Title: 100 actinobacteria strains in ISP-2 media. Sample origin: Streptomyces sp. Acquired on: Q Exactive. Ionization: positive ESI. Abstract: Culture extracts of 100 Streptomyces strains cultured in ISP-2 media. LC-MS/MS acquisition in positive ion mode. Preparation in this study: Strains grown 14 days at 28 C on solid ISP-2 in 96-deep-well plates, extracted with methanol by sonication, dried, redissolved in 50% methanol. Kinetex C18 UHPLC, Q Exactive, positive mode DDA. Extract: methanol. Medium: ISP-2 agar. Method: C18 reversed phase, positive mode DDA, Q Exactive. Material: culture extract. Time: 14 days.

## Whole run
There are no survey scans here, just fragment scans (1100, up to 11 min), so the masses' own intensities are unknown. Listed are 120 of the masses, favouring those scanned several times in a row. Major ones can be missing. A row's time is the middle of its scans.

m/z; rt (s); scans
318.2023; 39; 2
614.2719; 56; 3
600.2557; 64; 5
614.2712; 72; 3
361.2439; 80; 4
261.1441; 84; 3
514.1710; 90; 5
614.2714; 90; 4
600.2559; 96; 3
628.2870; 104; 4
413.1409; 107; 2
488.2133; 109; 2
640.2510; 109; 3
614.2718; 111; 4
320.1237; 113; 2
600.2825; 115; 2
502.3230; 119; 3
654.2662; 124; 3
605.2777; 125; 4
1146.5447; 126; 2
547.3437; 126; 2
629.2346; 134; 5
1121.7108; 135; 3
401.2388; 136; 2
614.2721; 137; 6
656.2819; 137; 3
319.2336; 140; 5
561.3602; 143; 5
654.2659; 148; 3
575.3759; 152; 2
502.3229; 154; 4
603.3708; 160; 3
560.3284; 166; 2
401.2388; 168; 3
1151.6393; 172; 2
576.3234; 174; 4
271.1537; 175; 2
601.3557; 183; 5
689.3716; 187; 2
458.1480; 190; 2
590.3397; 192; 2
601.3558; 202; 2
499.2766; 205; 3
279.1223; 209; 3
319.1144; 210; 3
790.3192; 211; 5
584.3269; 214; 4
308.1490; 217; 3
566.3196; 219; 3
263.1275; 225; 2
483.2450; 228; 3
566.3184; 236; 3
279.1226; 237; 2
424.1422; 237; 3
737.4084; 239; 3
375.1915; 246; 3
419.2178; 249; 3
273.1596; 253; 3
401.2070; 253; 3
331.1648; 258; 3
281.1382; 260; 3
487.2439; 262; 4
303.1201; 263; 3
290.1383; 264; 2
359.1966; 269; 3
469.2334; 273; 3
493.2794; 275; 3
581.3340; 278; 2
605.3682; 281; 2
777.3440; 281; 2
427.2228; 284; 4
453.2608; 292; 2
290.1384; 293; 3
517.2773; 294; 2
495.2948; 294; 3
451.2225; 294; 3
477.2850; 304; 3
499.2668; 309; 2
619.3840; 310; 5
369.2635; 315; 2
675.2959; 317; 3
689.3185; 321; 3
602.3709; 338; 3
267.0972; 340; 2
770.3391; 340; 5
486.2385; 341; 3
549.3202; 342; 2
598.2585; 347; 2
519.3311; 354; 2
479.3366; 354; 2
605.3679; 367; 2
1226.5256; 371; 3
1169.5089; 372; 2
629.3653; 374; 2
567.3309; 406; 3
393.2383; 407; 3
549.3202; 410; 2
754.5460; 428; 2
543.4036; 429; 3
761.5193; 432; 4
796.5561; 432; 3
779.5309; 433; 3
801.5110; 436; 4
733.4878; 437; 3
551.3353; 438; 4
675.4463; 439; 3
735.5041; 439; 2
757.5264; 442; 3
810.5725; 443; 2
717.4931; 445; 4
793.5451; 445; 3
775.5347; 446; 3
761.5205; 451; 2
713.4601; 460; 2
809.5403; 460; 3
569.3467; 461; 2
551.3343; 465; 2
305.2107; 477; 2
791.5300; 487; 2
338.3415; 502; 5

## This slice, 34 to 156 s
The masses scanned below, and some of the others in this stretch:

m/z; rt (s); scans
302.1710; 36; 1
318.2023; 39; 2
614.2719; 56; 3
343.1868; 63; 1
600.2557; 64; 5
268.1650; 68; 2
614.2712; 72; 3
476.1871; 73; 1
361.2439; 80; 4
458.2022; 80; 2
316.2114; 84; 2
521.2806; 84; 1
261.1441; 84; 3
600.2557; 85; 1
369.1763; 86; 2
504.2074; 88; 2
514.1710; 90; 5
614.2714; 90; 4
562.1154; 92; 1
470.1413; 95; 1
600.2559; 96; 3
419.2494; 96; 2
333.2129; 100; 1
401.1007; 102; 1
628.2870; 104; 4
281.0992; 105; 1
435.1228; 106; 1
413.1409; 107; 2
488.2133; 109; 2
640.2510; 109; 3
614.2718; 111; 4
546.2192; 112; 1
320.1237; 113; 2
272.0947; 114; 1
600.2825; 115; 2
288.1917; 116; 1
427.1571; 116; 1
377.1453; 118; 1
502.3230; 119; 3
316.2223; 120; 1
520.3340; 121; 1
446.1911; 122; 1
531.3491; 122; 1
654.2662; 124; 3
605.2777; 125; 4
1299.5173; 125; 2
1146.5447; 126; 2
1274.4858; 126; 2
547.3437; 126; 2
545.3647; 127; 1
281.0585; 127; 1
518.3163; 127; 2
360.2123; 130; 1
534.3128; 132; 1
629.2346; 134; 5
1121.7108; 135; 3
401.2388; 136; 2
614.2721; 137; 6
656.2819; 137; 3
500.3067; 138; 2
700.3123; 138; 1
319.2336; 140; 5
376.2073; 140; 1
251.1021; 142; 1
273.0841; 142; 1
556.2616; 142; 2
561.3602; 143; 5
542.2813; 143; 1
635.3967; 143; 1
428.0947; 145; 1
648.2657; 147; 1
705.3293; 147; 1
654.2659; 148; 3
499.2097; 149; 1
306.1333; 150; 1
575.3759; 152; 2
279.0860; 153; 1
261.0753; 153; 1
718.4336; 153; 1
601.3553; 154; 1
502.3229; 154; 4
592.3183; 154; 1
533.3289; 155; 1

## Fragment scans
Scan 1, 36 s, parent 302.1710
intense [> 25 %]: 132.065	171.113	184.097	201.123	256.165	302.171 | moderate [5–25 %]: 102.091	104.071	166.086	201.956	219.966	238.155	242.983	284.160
Ion formula C13H24N3O5+; adduct and structure open.
Peak assignments:
  102.091 C5H12NO+
  104.071 C4H10NO2+
  132.065 C5H10NO3+
  166.086 C9H12NO2+
  171.113 C8H15N2O2+
  184.097 C9H14NO3+
  201.123 C9H17N2O3+
  238.155 C12H20N3O2+ (CH2O2 + H2O lost)
  256.165 C12H22N3O3+ (CH2O2 lost)
  284.160 C13H22N3O4+ (H2O lost)
  302.171 C13H24N3O5+ precursor

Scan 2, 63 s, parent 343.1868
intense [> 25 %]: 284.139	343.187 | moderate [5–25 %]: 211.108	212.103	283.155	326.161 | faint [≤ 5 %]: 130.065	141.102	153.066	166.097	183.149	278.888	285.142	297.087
C17H23N6O2+; most likely C17H22N6O2 as [M+H]+. No structure assigned.
Peak assignments:
  130.065 C9H8N+
  141.102 C7H13N2O+
  153.066 C7H9N2O2+
  166.097 C8H12N3O+
  183.149 C10H19N2O+
  283.155 C16H19N4O+ (CH4N2O lost)
  284.139 C16H18N3O2+ (CH5N3 lost)
  326.161 C17H20N5O2+ (NH3 lost)
  343.187 C17H23N6O2+ precursor

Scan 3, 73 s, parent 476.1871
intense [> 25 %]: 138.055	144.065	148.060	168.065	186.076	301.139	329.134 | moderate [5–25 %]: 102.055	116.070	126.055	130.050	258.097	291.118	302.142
(anNAM)-Ae, C19H29N3O11, [M+H]+, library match (level 2). SMILES CC(=O)NC1C2OCC(O2)C(O)C1OC(C)C(=O)NC(C)C(=O)NC(CCC(=O)O)C(=O)O.
Peak assignments:
  102.055 C4H8NO2+
  116.070 C5H10NO2+
  126.055 C6H8NO2+
  130.050 C5H8NO3+
  138.055 C7H8NO2+
  144.065 C6H10NO3+
  148.060 C5H10NO4+ from *NC(CCC(=O)O)C(=O)O
  168.065 C8H10NO3+
  186.076 C8H12NO4+ from *C1C(O)C2COC(O2)C1NC(C)=O
  258.097 C11H16NO6+ from *C(=O)C(C)OC1C(O)C2COC(O2)C1NC(C)=O
  301.139 C13H21N2O6+ from *C(C)NC(=O)C(C)OC1C(O)C2COC(O2)C1NC(C)=O
  329.134 C14H21N2O7+ from *C(=O)C(C)NC(=O)C(C)OC1C(O)C2COC(O2)C1NC(C)=O

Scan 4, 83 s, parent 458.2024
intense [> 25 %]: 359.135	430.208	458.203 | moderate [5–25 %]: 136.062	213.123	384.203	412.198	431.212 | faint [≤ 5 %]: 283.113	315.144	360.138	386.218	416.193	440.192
C22H28N5O6+; most likely C22H27N5O6 as [M+H]+. No structure assigned.
Peak assignments:
  136.062 C5H6N5+
  213.123 C10H17N2O3+
  315.144 C16H19N4O3+
  359.135 C17H19N4O5+ (C5H9NO lost)
  384.203 C20H26N5O3+ (C2H2O3 lost)
  386.218 C20H28N5O3+ (C2O3 lost)
  412.198 C21H26N5O4+ (CH2O2 lost)
  416.193 C20H26N5O5+ (C2H2O lost)
  430.208 C21H28N5O5+ (CO lost)
  440.192 C22H26N5O5+ (H2O lost)
  458.203 C22H28N5O6+ precursor

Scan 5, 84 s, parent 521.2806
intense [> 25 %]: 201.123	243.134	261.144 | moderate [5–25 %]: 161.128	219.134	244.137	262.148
Ion formula probably C22H41N4O10+. Class: Carboxylic acids and derivatives. This ion alone may not settle the call.
Peak assignments:
  161.128 C7H17N2O2+
  201.123 C9H17N2O3+
  219.134 C9H19N2O4+
  243.134 C11H19N2O4+
  261.144 C11H21N2O5+

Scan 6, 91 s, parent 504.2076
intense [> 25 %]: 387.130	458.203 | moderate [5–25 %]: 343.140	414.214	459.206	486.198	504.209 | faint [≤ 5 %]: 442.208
Precursor loses H2O to 486.198, CH2O2 to 458.203. No formula scored well. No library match.

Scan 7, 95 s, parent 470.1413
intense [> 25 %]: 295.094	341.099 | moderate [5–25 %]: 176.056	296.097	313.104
C20H20N7O7+; most likely C20H19N7O7 as [M+H]+. No structure assigned. Class: Carboxylic acids and derivatives.
Chance of each structure for C20H19N7O7 [M+H]+:
  N=c1nc(O)c2nc(CN(C=O)c3ccc(C(=O)NC(CCC(=O)O)C(=O)O)cc3)cnc2[nH]1 (0.45)
  none of these (0.55)
Peak assignments:
  176.056 C7H6N5O+
  295.094 C14H11N6O2+
  313.104 C14H13N6O3+
  341.099 C15H13N6O4+

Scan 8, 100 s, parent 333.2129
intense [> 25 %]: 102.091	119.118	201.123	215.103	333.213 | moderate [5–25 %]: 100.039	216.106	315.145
C14H29N4O5+; most likely C14H28N4O5 as [M+H]+. No structure assigned.
Chance of each structure for C14H28N4O5 [M+H]+:
  NCCCCCN(O)C(=O)CCC(=O)NCCCCC[N+](=O)[O-] (in silico) (0.18)
  none of these (0.82)
Peak assignments:
  100.039 C4H6NO2+
  102.091 C5H12NO+
  119.118 C5H15N2O+
  201.123 C9H17N2O3+
  215.103 C9H15N2O4+
  333.213 C14H29N4O5+ precursor

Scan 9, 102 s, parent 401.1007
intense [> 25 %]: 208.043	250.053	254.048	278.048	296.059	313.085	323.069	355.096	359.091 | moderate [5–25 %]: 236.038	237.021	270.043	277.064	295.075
C16H21N2O8S+; most likely C16H20N2O8S as [M+H]+. No structure assigned. Class: Carboxylic acids and derivatives.
Chance of each structure for C16H20N2O8S [M+H]+:
  CC(=O)NC(CSc1cc(CC(NC(C)=O)C(=O)O)cc(O)c1O)C(=O)O (in silico) (0.07)
  CC(=O)NC(CSc1c(CC(NC(C)=O)C(=O)O)ccc(O)c1O)C(=O)O (in silico) (0.03)
  none of these (0.90)
Peak assignments:
  208.043 C10H10NO2S+
  236.038 C11H10NO3S+
  237.021 C11H9O4S+
  250.053 C12H12NO3S+
  254.048 C11H12NO4S+
  270.043 C11H12NO5S+
  277.064 C13H13N2O3S+
  278.048 C13H12NO4S+
  295.075 C13H15N2O4S+
  296.059 C13H14NO5S+
  313.085 C13H17N2O5S+ (C3H4O3 lost)
  323.069 C14H15N2O5S+ (C2H6O3 lost)
  355.096 C15H19N2O6S+ (CH2O2 lost)
  359.091 C14H19N2O7S+ (C2H2O lost)

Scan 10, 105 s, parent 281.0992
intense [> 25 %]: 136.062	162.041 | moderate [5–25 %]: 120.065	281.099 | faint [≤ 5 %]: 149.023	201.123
C10H13N6O4+; most likely C10H12N6O4 as [M+H]+. No structure assigned.
Chance of each structure for C10H12N6O4 [M+H]+:
  3-hydroxy-2-(7H-purin-6-ylcarbamoylamino)butanoic acid, CC(O)C(NC(=O)Nc1ncnc2nc[nH]c12)C(=O)O (0.38)
  none of these (0.62)
Peak assignments:
  120.065 C4H10NO3+
  136.062 C5H6N5+
  162.041 C6H4N5O+
  281.099 C10H13N6O4+ precursor

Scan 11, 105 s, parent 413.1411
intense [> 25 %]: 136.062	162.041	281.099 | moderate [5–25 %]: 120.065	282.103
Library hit: N6-Threonylcarbamoyladenosine; C15H20N6O8; [M+H]+; CC(O)C(NC(=O)Nc1ncnc2c1ncn2C1OC(CO)C(O)C1O)C(=O)O.
Peak assignments:
  120.065 C4H10NO3+ from *NC(C(=O)O)C(C)O
  136.062 C5H6N5+ protonated adenine
  162.041 C6H4N5O+
  281.099 C10H13N6O4+ from *n1cnc2c(NC(=O)NC(C(=O)O)C(C)O)ncnc21

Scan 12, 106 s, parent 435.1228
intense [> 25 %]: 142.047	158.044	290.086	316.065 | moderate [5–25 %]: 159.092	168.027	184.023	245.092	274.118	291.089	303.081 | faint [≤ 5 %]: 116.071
Elutes with scan 11, and the two masses fit one molecule, C15H20N6O8, as [M+H]+ there and [M+Na]+ here. Likely N6-Threonylcarbamoyladenosine, CC(O)C(NC(=O)Nc1ncnc2c1ncn2C1OC(CO)C(O)C1O)C(=O)O (C15H20N6O8, [M+Na]+).
Chance of each structure for C15H20N6O8 [M+Na]+:
  N6-Threonylcarbamoyladenosine, CC(O)C(NC(=O)Nc1ncnc2c1ncn2C1OC(CO)C(O)C1O)C(=O)O (0.77)
  none of these (0.23)
Peak assignments:
  116.071 C5H10NO2+
  142.047 C4H9NNaO3+
  159.092 C10H11N2+
  168.027 C5H7NNaO4+
  245.092 C13H13N2O3+
  274.118 C14H16N3O3+
  303.081 C10H12N6NaO4+
  316.065 C11H11N5NaO5+

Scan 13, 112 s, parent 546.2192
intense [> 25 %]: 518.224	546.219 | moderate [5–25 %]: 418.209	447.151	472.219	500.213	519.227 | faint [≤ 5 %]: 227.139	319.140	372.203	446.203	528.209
Precursor loses CO to 518.224, CH2O2 to 500.213, C2H2O3 to 472.219. No formula scored well. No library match.

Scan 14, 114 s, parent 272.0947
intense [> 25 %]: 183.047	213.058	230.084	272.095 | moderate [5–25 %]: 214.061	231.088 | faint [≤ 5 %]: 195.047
C12H18NO4S+; most likely C12H17NO4S as [M+H]+. No structure assigned.
Peak assignments:
  183.047 C9H11O2S+ (C3H7NO2 lost)
  195.047 C10H11O2S+ (C2H7NO2 lost)
  213.058 C10H13O3S+ (C2H5NO lost)
  230.084 C10H16NO3S+ (C2H2O lost)
  272.095 C12H18NO4S+ precursor

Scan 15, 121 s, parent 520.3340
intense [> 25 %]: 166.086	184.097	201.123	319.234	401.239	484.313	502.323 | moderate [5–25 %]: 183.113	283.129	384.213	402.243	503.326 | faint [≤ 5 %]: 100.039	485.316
C23H46N5O8+; most likely C23H45N5O8 as [M+H]+. No structure assigned. Class: Fatty Acyls.
Peak assignments:
  100.039 C4H6NO2+
  166.086 C9H12NO2+
  183.113 C9H15N2O2+
  184.097 C9H14NO3+
  201.123 C9H17N2O3+
  283.129 C13H19N2O5+
  319.234 C14H31N4O4+
  401.239 C18H33N4O6+
  484.313 C23H42N5O6+ (2 H2O lost)
  502.323 C23H44N5O7+ (H2O lost)

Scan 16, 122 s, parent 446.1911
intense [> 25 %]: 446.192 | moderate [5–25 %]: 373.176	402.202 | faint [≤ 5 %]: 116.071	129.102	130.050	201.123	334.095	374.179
Precursor loses CO2 to 402.202. Formula candidates: C22H28N3O7+, score 0.69. If right, neutral C22H27N3O7, [M+H]+. Under C22H28N3O7+: fragment formulas: 402.202 C21H28N3O5+, 373.176 C20H25N2O5+, 201.123 C9H17N2O3+, 130.050 C5H8NO3+, 129.102 C6H13N2O+, 116.071 C5H10NO2+. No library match.

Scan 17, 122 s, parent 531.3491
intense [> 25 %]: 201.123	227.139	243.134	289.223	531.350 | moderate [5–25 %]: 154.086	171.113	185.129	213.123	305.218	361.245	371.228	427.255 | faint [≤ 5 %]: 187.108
C24H47N6O7+; most likely C24H46N6O7 as [M+H]+. No structure assigned. Class: Fatty Acyls.
Chance of each structure for C24H46N6O7 [M+H]+:
  CC(=O)NCCCCCNC(=O)CCC(=O)N(O)CCCCCNC(=O)CCC(=O)N(O)CCCCN (in silico) (0.07)
  CC(=O)N(O)CCCCCNC(=O)CCC(=O)N(O)CCCCCNC(=O)CCC(=O)NCCCCN (in silico) (0.05)
  none of these (0.88)
Peak assignments:
  154.086 C8H12NO2+
  171.113 C8H15N2O2+
  185.129 C9H17N2O2+
  187.108 C8H15N2O3+
  201.123 C9H17N2O3+
  213.123 C10H17N2O3+
  227.139 C11H19N2O3+
  243.134 C11H19N2O4+
  289.223 C13H29N4O3+
  305.218 C13H29N4O4+
  361.245 C16H33N4O5+
  371.228 C17H31N4O5+
  427.255 C20H35N4O6+
  531.350 C24H47N6O7+ precursor

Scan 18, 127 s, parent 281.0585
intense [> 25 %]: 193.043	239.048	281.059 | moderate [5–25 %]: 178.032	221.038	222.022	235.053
C12H13N2O4S+; most likely C12H12N2O4S as [M+H]+. No structure assigned.
Chance of each structure for C12H12N2O4S [M+H]+:
  CC(=O)NC(Cc1cc(O)c2ncsc2c1)C(=O)O (in silico) (0.16)
  CC(=O)NC(Cc1ccc(O)c2ncsc12)C(=O)O (in silico) (0.03)
  none of these (0.81)
Peak assignments:
  178.032 C9H8NOS+
  193.043 C9H9N2OS+ (C3H4O3 lost)
  221.038 C10H9N2O2S+ (C2H4O2 lost)
  222.022 C10H8NO3S+ (C2H5NO lost)
  235.053 C11H11N2O2S+ (CH2O2 lost)
  239.048 C10H11N2O3S+ (C2H2O lost)
  281.059 C12H13N2O4S+ precursor

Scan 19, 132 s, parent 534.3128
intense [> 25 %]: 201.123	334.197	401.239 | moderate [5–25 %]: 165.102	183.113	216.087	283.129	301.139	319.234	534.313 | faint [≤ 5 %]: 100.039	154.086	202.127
C23H44N5O9+; most likely C23H43N5O9 as [M+H]+. No structure assigned.
Peak assignments:
  100.039 C4H6NO2+
  154.086 C8H12NO2+
  165.102 C9H13N2O+
  183.113 C9H15N2O2+
  201.123 C9H17N2O3+
  216.087 C9H14NO5+
  283.129 C13H19N2O5+
  301.139 C13H21N2O6+
  319.234 C14H31N4O4+
  334.197 C14H28N3O6+
  401.239 C18H33N4O6+
  534.313 C23H44N5O9+ precursor

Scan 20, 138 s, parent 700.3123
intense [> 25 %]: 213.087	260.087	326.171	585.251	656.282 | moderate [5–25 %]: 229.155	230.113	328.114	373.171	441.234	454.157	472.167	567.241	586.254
No formula scored well. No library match.

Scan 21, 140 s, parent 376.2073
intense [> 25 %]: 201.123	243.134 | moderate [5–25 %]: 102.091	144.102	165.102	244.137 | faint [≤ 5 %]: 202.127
C16H30N3O7+; most likely C16H29N3O7 as [M+H]+. No structure assigned.
Chance of each structure for C16H29N3O7 [M+H]+:
  CC(=O)N(O)CCCCCNC(=O)CCC(=O)N(O)CCCCC(=O)O (in silico) (0.22)
  none of these (0.78)
Peak assignments:
  102.091 C5H12NO+
  144.102 C7H14NO2+
  165.102 C9H13N2O+
  201.123 C9H17N2O3+
  243.134 C11H19N2O4+

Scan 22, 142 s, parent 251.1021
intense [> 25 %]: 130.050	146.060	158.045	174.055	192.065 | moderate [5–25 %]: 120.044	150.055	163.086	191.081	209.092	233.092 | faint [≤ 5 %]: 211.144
[M+H]+ of C12H14N2O4; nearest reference CC(=O)NC(CC(=O)c1ccccc1N)C(=O)O, or a close isomer.
Peak assignments:
  120.044 C7H6NO+
  130.050 C5H8NO3+
  146.060 C9H8NO+
  150.055 C8H8NO2+
  158.045 C6H8NO4+ (C6H7N lost)
  163.086 C9H11N2O+ (C3H4O3 lost)
  174.055 C10H8NO2+ (C2H7NO2 lost)
  191.081 C10H11N2O2+ (C2H4O2 lost)
  192.065 C10H10NO3+ (C2H5NO lost)
  209.092 C10H13N2O3+ (C2H2O lost)
  233.092 C12H13N2O3+ (H2O lost)

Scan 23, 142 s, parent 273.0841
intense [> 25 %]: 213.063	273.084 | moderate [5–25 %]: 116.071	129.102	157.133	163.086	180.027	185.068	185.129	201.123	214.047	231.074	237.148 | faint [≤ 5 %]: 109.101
Comes out with scan 22, and together they fit one molecule, C12H14N2O4, as [M+H]+ there and [M+Na]+ here. That would make the ion C12H14N2NaO4+.
Peak assignments:
  109.101 C8H13+
  116.071 C5H10NO2+
  163.086 C9H11N2O+
  180.027 C6H7NNaO4+ (C6H7N lost)
  185.068 C9H10N2NaO+ (C3H4O3 lost)
  213.063 C10H10N2NaO2+ (C2H4O2 lost)
  214.047 C10H9NNaO3+ (C2H5NO lost)
  231.074 C10H12N2NaO3+ (C2H2O lost)
  273.084 C12H14N2NaO4+ precursor

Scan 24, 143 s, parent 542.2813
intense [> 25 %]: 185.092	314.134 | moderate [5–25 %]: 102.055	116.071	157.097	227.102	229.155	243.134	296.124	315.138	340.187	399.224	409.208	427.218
C24H40N5O9+; most likely C24H39N5O9 as [M+H]+. No structure assigned.
Peak assignments:
  102.055 C4H8NO2+
  116.071 C5H10NO2+
  157.097 C7H13N2O2+
  185.092 C8H13N2O3+
  227.102 C10H15N2O4+
  229.155 C11H21N2O3+
  243.134 C11H19N2O4+
  296.124 C13H18N3O5+
  314.134 C13H20N3O6+
  340.187 C16H26N3O5+
  399.224 C18H31N4O6+
  409.208 C19H29N4O6+
  427.218 C19H31N4O7+

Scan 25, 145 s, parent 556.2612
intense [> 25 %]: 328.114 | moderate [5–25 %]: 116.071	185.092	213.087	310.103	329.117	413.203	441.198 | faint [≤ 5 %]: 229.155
Low-mass fragments fit 116.071 C5H10NO2+. No formula scored well. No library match.

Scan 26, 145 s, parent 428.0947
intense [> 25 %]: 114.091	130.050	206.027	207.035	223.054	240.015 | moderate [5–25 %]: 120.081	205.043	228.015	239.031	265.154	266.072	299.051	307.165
Precursor loses C5H7NO3 to 299.051. Low-mass fragments fit 130.050 C5H8NO3+, 120.081 C8H10N+, 114.091 C6H12NO+. Possible markers: 120.081 (phenylalanine immonium). Formula candidates: C17H22N3O6S2+, score 0.30. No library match.

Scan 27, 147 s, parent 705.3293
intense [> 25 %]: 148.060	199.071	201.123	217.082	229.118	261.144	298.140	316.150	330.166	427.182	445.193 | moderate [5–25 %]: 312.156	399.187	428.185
Low-mass fragments fit 148.060 C5H10NO4+. No formula scored well. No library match.

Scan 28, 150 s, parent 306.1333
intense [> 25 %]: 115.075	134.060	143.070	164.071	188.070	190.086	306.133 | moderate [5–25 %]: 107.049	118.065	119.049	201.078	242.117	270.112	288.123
C16H20NO5+; most likely C16H19NO5 as [M+H]+. No structure assigned.
Peak assignments:
  107.049 C7H7O+
  115.075 C6H11O2+
  118.065 C8H8N+
  119.049 C8H7O+
  134.060 C8H8NO+
  143.070 C7H11O3+
  164.071 C9H10NO2+
  188.070 C11H10NO2+
  190.086 C11H12NO2+
  201.078 C12H11NO2+•
  242.117 C15H16NO2+ (CH2O2 + H2O lost)
  270.112 C16H16NO3+ (2 H2O lost)
  288.123 C16H18NO4+ (H2O lost)
  306.133 C16H20NO5+ precursor

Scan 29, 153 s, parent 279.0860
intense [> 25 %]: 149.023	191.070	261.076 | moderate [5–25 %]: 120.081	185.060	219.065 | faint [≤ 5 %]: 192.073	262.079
Ion formula C14H15O6+; adduct and structure open.
Peak assignments:
  149.023 C8H5O3+
  185.060 C12H9O2+ (C2H6O4 lost)
  191.070 C11H11O3+ (C3H4O3 lost)
  219.065 C12H11O4+ (C2H4O2 lost)
  261.076 C14H13O5+ (H2O lost)

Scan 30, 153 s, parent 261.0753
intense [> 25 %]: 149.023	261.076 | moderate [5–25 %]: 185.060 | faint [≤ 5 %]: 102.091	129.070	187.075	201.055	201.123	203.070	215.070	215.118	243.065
Ion formula C14H13O5+; adduct and structure open.
Peak assignments:
  129.070 C10H9+
  149.023 C8H5O3+
  185.060 C12H9O2+ (C2H4O3 lost)
  187.075 C12H11O2+ (C2H2O3 lost)
  201.055 C12H9O3+ (C2H4O2 lost)
  203.070 C12H11O3+ (C2H2O2 lost)
  215.070 C13H11O3+ (CH2O2 lost)
  243.065 C14H11O4+ (H2O lost)
  261.076 C14H13O5+ precursor

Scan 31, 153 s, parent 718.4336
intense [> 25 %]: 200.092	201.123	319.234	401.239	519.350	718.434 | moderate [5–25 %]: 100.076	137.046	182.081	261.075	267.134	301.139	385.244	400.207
C32H60N7O11+; most likely C32H59N7O11 as [M+H]+. No structure assigned.
Peak assignments:
  100.076 C5H10NO+
  137.046 C5H5N4O+
  182.081 C9H12NO3+
  200.092 C9H14NO4+
  201.123 C9H17N2O3+
  261.075 C14H13O5+
  301.139 C13H21N2O6+
  319.234 C14H31N4O4+
  400.207 C18H30N3O7+
  519.350 C23H47N6O7+
  718.434 C32H60N7O11+ precursor

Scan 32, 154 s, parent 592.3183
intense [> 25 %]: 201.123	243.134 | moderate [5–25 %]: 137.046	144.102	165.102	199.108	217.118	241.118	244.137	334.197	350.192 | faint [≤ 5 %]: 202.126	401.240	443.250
Low-mass fragments fit 165.102 C9H13N2O+, 144.102 C7H14NO2+, 137.046 C5H5N4O+. Formula candidates: C25H46N5O11+, score 0.39. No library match. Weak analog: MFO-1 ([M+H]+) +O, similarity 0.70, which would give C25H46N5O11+.

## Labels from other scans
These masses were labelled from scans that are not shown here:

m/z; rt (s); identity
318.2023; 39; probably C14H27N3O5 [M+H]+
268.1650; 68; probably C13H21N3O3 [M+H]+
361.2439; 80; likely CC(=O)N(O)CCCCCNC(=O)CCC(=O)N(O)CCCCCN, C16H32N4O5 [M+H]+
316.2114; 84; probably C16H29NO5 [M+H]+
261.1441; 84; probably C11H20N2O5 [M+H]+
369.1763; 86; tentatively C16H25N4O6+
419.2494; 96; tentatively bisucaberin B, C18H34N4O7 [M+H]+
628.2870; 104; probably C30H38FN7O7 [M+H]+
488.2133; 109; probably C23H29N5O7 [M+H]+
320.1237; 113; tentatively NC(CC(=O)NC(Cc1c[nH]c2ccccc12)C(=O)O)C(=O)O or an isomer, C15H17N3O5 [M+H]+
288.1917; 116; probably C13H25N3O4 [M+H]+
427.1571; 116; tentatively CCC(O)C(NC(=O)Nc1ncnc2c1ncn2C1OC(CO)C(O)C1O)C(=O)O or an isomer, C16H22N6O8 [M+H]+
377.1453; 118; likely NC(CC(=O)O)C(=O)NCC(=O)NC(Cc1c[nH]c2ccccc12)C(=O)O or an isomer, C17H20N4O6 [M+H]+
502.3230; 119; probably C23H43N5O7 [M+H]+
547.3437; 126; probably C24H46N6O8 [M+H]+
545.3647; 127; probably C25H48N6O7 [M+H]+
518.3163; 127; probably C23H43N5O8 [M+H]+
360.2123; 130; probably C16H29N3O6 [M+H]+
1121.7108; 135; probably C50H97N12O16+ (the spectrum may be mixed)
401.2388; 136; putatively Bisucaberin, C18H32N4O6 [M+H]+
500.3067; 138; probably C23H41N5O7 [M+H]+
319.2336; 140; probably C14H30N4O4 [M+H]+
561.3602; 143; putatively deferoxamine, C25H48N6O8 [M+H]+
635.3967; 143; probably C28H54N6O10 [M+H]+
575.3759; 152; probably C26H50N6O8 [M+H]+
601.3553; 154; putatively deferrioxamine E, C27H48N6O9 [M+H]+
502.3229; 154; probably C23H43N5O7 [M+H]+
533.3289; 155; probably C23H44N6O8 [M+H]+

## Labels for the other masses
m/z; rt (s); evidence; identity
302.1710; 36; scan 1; C13H24N3O5+
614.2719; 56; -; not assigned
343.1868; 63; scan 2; probably C17H22N6O2 [M+H]+
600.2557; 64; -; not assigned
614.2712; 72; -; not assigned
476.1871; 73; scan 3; putatively (anNAM)-Ae, C19H29N3O11 [M+H]+
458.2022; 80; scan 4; probably C22H27N5O6 [M+H]+
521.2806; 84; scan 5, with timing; probably [2M+H]+ of the molecule that gives 261.1441 (C11H20N2O5)
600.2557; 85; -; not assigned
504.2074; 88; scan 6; not assigned
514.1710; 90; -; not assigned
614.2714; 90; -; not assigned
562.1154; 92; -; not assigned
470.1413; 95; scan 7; probably C20H19N7O7 [M+H]+
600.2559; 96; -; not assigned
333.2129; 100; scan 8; probably C14H28N4O5 [M+H]+
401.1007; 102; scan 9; probably C16H20N2O8S [M+H]+
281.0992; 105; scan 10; probably C10H12N6O4 [M+H]+
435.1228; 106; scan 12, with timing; probably [M+Na]+ of the molecule that gives 413.1409 (putatively N6-Threonylcarbamoyladenosine)
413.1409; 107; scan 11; putatively N6-Threonylcarbamoyladenosine, C15H20N6O8 [M+H]+
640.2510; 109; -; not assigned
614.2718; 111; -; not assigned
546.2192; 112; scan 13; not assigned
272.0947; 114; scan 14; probably C12H17NO4S [M+H]+
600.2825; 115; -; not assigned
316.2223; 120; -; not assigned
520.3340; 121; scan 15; probably C23H45N5O8 [M+H]+
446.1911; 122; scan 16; not assigned
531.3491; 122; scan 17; probably C24H46N6O7 [M+H]+
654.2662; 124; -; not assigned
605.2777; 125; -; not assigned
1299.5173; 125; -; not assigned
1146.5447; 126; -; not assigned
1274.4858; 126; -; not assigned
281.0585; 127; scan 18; probably C12H12N2O4S [M+H]+
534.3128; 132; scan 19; probably C23H43N5O9 [M+H]+
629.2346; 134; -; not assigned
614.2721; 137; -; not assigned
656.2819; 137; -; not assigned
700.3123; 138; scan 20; not assigned
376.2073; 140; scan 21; probably C16H29N3O7 [M+H]+
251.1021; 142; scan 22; tentatively CC(=O)NC(CC(=O)c1ccccc1N)C(=O)O or an isomer, C12H14N2O4 [M+H]+
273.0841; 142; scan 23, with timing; probably [M+Na]+ of the molecule that gives 251.1021 (tentatively CC(=O)NC(CC(=O)c1ccccc1N)C(=O)O or an isomer)
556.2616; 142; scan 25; not assigned
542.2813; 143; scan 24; probably C24H39N5O9 [M+H]+
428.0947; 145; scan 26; not assigned
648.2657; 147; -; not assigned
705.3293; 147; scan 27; not assigned
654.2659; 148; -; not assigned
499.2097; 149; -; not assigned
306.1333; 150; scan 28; probably C16H19NO5 [M+H]+
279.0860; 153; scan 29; C14H15O6+
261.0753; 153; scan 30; C14H13O5+
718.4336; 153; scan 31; probably C32H59N7O11 [M+H]+
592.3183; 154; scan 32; not assigned

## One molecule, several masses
- At 84 s, 2 masses probably come from one molecule, C11H20N2O5: 261.1441 [M+H]+ and 521.2806 [2M+H]+.
- At 107 s, 2 masses probably come from one molecule, putatively N6-Threonylcarbamoyladenosine (C15H20N6O8): 413.1409 [M+H]+ and 435.1228 [M+Na]+.
- At 142 s, 2 masses probably come from one molecule, tentatively CC(=O)NC(CC(=O)c1ccccc1N)C(=O)O or an isomer (C12H14N2O4): 251.1021 [M+H]+ and 273.0841 [M+Na]+.